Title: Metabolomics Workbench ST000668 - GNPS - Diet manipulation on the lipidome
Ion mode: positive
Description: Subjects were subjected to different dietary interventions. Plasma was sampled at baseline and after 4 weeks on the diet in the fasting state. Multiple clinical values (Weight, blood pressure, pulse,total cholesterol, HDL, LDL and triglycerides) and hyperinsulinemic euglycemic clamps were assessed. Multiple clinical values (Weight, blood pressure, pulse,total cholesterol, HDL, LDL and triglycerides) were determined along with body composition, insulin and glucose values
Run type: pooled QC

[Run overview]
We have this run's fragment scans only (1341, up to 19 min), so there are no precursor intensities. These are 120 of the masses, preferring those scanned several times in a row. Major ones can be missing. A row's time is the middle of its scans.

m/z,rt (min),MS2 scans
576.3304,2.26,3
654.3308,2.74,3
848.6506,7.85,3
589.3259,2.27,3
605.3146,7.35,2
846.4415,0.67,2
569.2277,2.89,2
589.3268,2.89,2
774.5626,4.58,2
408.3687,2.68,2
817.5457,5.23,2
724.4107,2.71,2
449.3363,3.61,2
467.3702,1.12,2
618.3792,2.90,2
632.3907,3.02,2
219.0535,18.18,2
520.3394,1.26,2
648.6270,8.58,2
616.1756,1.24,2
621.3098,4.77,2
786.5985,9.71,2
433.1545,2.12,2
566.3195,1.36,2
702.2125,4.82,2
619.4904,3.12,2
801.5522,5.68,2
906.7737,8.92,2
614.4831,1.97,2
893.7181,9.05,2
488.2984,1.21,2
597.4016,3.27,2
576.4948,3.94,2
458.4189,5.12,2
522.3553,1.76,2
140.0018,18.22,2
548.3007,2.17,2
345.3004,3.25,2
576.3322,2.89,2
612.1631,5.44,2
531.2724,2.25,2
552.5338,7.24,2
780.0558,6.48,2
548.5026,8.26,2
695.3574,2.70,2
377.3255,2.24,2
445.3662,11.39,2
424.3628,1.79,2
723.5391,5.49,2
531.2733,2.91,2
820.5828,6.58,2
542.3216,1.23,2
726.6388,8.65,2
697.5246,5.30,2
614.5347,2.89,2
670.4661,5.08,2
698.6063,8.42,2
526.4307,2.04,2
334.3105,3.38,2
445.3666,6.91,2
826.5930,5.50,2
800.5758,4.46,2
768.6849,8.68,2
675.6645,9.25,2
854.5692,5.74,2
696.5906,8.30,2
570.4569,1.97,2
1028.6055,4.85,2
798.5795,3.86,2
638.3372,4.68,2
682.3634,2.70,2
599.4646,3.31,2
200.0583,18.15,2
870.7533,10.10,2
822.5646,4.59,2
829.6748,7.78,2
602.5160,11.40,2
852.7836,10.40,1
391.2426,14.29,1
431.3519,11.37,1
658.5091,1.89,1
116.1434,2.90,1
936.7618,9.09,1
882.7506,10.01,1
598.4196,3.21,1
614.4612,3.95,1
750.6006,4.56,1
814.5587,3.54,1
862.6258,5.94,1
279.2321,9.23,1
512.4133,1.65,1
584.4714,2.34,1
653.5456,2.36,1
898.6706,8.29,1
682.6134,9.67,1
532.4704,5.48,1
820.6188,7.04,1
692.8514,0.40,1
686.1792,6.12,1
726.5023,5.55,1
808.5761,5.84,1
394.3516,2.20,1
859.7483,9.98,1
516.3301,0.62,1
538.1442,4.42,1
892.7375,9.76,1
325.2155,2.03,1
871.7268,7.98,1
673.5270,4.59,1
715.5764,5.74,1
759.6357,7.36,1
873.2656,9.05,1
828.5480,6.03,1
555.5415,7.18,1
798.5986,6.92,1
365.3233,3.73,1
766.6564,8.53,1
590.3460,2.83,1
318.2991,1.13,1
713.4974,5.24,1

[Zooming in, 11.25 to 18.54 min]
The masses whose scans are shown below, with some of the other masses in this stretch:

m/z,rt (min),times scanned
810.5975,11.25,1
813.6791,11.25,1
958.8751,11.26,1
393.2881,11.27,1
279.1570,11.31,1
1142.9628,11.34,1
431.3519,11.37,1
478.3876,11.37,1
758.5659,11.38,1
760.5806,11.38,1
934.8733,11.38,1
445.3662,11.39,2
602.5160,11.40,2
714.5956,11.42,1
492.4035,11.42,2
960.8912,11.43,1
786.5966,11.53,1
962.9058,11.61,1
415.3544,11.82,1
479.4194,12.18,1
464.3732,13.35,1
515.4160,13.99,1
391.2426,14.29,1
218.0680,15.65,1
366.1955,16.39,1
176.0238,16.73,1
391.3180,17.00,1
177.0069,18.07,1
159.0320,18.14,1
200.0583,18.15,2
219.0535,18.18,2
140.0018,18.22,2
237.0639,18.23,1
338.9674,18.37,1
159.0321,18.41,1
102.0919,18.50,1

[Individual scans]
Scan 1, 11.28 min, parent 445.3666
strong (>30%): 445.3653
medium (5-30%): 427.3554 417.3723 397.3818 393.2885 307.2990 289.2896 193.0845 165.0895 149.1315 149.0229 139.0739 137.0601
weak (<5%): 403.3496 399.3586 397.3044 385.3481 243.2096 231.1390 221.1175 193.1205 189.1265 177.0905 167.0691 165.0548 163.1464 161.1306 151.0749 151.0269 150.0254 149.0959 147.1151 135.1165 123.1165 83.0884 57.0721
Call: Tentative composition C29H49O3+. Confidence 0.86. Class: Steroids and steroid derivatives.
Peaks:
  123.1165: C9H15+
  135.1165: C10H15+
  137.0601: C8H9O2+
  149.0229: C8H5O3+
  149.0959: C10H13O+
  149.1315: C11H17+
  151.0749: C9H11O2+
  165.0548: C9H9O3+
  167.0691: C9H11O3+
  177.0905: C11H13O2+
  189.1265: C13H17O+
  193.0845: C11H13O3+
  221.1175: C13H17O3+
  231.1390: C15H19O2+
  243.2096: C18H27+
  289.2896: C21H37+
  307.2990: C21H39O+
  385.3481: C27H45O+ loss of C2H4O2
  417.3723: C28H49O2+ loss of CO
  427.3554: C29H47O2+ loss of H2O
  445.3653: precursor
Structure candidates for C29H48O3 [M+H]+, most likely first:
  CC(=O)OC1CC=C(C)C2CCC3(C)C(C(C)CCCC(C)C)CCC3C2CCC(=O)C1 (0.05)
  CC(=O)OC1CCC2(C)C(=CCC3C2CCC2(C)C(C(C)CCCC(C)(C)O)CCC32)C1 (0.04)
  CC(CCCC(C)(C)O)C1CCC2C3CC=C4CC(CC(=O)O)CCC4(C)C3CCC12C (0.04)
  CC(C)C(=CCOO)CCC(C)C1CCC2C3CC=C4CC(O)CCC4(C)C3CCC12C (0.04)
  not listed (0.83)

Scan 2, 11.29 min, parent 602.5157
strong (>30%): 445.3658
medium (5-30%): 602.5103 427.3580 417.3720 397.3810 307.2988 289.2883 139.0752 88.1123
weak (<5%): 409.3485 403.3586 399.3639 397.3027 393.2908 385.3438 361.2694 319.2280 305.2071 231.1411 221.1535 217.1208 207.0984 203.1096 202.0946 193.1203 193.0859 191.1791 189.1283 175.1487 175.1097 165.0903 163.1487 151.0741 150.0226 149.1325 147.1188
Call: Tentative formulas, best first: C38H68NO4+, score 0.63. If C38H68NO4+: fragment formulas: 445.3658 C29H49O3+, 427.3580 C29H47O2+, 417.3720 C28H49O2+, 399.3639 C28H47O+, 397.3810 C29H49+, 307.2988 C21H39O+, 289.2883 C21H37+, 193.0859 C11H13O3+, 165.0903 C10H13O2+, 139.0752 C8H11O2+. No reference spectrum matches.

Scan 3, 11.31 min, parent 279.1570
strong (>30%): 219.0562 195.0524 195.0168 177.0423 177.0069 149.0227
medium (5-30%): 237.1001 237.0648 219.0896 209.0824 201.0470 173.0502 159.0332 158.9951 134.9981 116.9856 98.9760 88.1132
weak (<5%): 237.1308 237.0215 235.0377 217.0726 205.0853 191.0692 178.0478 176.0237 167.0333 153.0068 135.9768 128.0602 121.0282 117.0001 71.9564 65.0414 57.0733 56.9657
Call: Likely formula C16H22O4 ([M+H]+, ion C16H23O4+). Much of the strong signal is not assigned to this ion.

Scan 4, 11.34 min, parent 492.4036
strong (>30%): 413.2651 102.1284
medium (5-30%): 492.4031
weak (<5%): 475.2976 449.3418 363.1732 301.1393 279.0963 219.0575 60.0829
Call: Ion formula C30H54NO4+; adduct and structure open. This scan alone may not settle the call. Confidence 0.93.

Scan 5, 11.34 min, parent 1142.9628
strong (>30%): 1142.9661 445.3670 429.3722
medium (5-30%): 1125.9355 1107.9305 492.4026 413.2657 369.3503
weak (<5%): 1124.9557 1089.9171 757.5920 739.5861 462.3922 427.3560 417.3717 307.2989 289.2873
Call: Losses from the precursor: NH3 to 1125.9355, H2O + NH3 to 1107.9305. Formula: undetermined. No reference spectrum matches.

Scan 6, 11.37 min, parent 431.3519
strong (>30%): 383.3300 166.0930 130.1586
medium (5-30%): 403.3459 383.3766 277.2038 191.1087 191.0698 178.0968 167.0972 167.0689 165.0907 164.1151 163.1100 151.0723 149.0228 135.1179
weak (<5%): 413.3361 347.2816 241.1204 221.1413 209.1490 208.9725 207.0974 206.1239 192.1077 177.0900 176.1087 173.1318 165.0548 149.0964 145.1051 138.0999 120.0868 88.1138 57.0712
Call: Tentative composition C28H47O3+. Confidence 0.89.
Peaks:
  135.1179: C10H15+
  149.0228: C8H5O3+
  165.0907: C10H13O2+
  167.0689: C9H11O3+
  177.0900: C11H13O2+
  191.0698: C11H11O3+
  383.3300: C27H43O+ loss of CH4O2

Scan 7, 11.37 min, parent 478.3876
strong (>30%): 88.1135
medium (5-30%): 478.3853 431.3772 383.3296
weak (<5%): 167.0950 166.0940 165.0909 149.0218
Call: Tentative composition C29H52NO4+. This scan alone may not settle the call.

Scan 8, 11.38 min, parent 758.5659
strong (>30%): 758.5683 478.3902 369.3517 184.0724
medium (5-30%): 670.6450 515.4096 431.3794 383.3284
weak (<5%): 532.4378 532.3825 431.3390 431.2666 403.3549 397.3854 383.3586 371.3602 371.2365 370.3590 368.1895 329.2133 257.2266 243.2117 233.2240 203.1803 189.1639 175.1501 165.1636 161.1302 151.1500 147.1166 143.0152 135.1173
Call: Tentative composition C42H81NO8P+. Confidence 0.75.
Peaks:
  184.0724: C5H15NO4P+
  369.3517: C27H45+
  383.3284: C27H43O+
  478.3902: C29H52NO4+
  758.5683: precursor

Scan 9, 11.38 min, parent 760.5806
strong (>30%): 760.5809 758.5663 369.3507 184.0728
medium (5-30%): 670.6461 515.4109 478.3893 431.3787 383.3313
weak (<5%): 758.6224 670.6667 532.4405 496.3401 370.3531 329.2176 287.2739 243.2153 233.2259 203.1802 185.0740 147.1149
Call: [M+H]+ of PC 34:1, C42H82NO8P (rule-based lipid annotation). Only the total of carbons and double bonds is known.
Peaks:
  184.0728: C5H15NO4P+
  369.3507: C27H45+
  383.3313: C27H43O+
  478.3893: C29H52NO4+
  760.5809: precursor

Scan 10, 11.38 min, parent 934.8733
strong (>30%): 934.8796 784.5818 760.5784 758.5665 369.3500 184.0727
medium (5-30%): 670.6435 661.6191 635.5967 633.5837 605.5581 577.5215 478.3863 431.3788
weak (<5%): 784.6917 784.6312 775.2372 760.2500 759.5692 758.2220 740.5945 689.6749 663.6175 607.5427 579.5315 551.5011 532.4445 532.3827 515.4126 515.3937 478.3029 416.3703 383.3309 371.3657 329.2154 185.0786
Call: Level 3: TG 56:1 | C59H112O6 | [M+NH4]+. Sum composition; the individual chains are not resolved.
Peaks:
  369.3500: C27H45+
  478.3863: C29H52NO4+
  551.5011: C35H67O4+
  577.5215: C37H69O4+
  633.5837: C41H77O4+
  635.5967: C41H79O4+
  934.8796: precursor

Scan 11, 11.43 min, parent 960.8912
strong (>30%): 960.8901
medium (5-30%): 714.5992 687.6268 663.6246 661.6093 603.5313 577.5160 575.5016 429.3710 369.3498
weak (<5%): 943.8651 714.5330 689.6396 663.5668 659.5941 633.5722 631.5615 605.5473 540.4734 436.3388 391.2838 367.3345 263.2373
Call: Level 3: TG 58:2 | C61H114O6 | [M+NH4]+. Only the total of carbons and double bonds is known.
Peaks:
  369.3498: C27H45+
  391.2838: C24H39O4+
  429.3710: C29H49O2+
  436.3388: C26H46NO4+
  575.5016: C37H67O4+
  577.5160: C37H69O4+
  603.5313: C39H71O4+
  605.5473: C39H73O4+
  659.5941: C43H79O4+
  661.6093: C43H81O4+
  663.6246: C43H83O4+
  687.6268: C45H83O4+
  689.6396: C45H85O4+
  943.8651: C61H115O6+ loss of NH3
  960.8901: precursor

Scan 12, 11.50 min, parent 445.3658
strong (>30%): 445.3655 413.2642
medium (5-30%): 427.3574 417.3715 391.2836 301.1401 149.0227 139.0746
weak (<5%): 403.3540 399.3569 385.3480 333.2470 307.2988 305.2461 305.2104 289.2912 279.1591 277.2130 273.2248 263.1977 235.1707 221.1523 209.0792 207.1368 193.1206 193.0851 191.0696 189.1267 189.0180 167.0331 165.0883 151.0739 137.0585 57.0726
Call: Tentative composition C29H49O3+. This scan alone may not settle the call. Much of the strong signal is not assigned to this ion.

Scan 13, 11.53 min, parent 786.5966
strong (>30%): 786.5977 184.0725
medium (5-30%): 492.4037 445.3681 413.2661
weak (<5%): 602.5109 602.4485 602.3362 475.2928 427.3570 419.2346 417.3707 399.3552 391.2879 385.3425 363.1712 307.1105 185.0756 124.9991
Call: Fragments are those of a phosphatidylcholine. Mass fits PC 36:2, C44H84NO8P, as [M+H]+. Sum composition; the individual chains are not resolved.
Peaks:
  184.0725: C5H15NO4P+
  445.3681: C29H49O3+
  492.4037: C30H54NO4+
  786.5977: precursor

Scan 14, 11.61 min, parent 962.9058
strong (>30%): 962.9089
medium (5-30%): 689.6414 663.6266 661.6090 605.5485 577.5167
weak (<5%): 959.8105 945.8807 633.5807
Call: Level 3: TG 58:1 | C61H116O6 | [M+NH4]+. Sum composition; the individual chains are not resolved.
Peaks:
  577.5167: C37H69O4+
  605.5485: C39H73O4+
  661.6090: C43H81O4+
  663.6266: C43H83O4+
  689.6414: C45H85O4+
  962.9089: precursor

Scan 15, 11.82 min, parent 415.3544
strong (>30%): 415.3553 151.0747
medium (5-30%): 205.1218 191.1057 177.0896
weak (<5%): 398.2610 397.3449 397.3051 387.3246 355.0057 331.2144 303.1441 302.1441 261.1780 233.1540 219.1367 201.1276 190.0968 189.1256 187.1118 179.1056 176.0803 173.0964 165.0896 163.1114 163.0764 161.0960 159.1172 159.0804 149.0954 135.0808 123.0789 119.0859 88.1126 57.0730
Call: Ion formula C28H47O2+; adduct and structure open. Confidence 0.99.
Peaks:
  135.0808: C9H11O+
  151.0747: C9H11O2+
  165.0896: C10H13O2+
  177.0896: C11H13O2+
  191.1057: C12H15O2+
  205.1218: C13H17O2+
  219.1367: C14H19O2+
  415.3553: precursor
Structure candidates for C28H46O2 [M+H]+, most likely first:
  CC(C)=CCCC(C)CCCC(C)CCCC1(C)CCc2cc(O)c(C)c(C)c2O1 (0.09)
  CC(C)=CCCC(C)CCCC(C)CCCC1(C)CCc2c(C)c(O)cc(C)c2O1 (0.07)
  not listed (0.84)

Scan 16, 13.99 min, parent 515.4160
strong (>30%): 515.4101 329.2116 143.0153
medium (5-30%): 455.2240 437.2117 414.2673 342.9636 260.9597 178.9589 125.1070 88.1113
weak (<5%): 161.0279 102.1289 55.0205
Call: Fragments with one fitting formula: 125.1070 C7H13N2+, 88.1113 C5H14N+. Formula: undetermined. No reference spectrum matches.

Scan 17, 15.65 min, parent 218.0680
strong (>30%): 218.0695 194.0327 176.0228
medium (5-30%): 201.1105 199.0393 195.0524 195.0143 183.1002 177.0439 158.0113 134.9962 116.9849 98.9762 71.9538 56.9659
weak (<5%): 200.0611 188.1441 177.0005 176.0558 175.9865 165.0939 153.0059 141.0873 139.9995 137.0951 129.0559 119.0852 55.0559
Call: Probably not a sample metabolite as such: calcium adduct ion, CaC5H14N4O3+. Confidence 0.59.

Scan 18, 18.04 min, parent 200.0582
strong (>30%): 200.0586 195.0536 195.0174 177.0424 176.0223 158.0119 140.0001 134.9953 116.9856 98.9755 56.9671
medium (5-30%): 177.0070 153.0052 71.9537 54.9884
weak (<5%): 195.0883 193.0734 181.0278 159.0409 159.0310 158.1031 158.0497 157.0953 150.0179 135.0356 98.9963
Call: Probably not a sample metabolite as such: calcium adduct ion, CaC7H14NO3+. Confidence 0.80.

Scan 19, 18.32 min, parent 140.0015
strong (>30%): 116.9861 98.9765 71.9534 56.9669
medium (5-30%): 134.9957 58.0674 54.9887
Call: Likely inorganic or metal-containing ion. Confidence 0.80.

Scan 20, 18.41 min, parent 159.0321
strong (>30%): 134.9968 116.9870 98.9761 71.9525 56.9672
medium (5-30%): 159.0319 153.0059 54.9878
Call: Likely inorganic or metal-containing ion. Confidence 0.80.

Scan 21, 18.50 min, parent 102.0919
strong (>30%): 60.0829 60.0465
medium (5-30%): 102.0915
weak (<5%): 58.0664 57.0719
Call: Tentative composition C5H12NO+. Much of the strong signal is not assigned to this ion.

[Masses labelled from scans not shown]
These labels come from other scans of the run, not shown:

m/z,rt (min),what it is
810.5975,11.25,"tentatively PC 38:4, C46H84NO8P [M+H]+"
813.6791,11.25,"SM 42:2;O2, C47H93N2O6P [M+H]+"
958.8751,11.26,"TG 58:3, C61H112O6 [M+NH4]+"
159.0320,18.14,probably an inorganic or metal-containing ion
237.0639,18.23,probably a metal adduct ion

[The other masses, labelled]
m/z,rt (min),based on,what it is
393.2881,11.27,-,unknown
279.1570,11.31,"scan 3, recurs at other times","probably C16H22O4 [M+H]+ (the spectrum may be mixed) (perhaps background, or a peak's tail)"
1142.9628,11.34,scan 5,unknown
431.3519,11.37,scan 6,tentatively C28H47O3+
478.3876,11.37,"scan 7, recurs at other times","tentatively C29H52NO4+ (perhaps background, or a peak's tail)"
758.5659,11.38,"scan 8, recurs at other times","tentatively C42H81NO8P+ (perhaps background, or a peak's tail)"
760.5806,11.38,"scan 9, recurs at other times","PC 34:1, C42H82NO8P [M+H]+ (perhaps background, or a peak's tail)"
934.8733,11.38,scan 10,"TG 56:1, C59H112O6 [M+NH4]+"
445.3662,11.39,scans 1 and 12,tentatively C29H49O3+
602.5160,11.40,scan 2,unknown
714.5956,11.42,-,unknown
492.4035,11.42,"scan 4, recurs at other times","probably C30H54NO4+ (perhaps background, or a peak's tail)"
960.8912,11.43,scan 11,"TG 58:2, C61H114O6 [M+NH4]+"
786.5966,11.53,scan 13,"PC 36:2, C44H84NO8P [M+H]+"
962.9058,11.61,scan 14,"TG 58:1, C61H116O6 [M+NH4]+"
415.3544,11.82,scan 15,C28H47O2+
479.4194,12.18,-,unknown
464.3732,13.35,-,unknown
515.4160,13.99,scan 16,unknown
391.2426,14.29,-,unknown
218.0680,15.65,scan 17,probably a calcium adduct ion
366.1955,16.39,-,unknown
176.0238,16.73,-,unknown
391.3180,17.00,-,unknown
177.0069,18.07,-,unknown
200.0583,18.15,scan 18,probably a calcium adduct ion
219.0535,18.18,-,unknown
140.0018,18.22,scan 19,probably an inorganic or metal-containing ion
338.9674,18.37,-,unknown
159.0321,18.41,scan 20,probably an inorganic or metal-containing ion
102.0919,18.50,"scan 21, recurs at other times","tentatively C5H12NO+ (the spectrum may be mixed) (perhaps background, or a peak's tail)"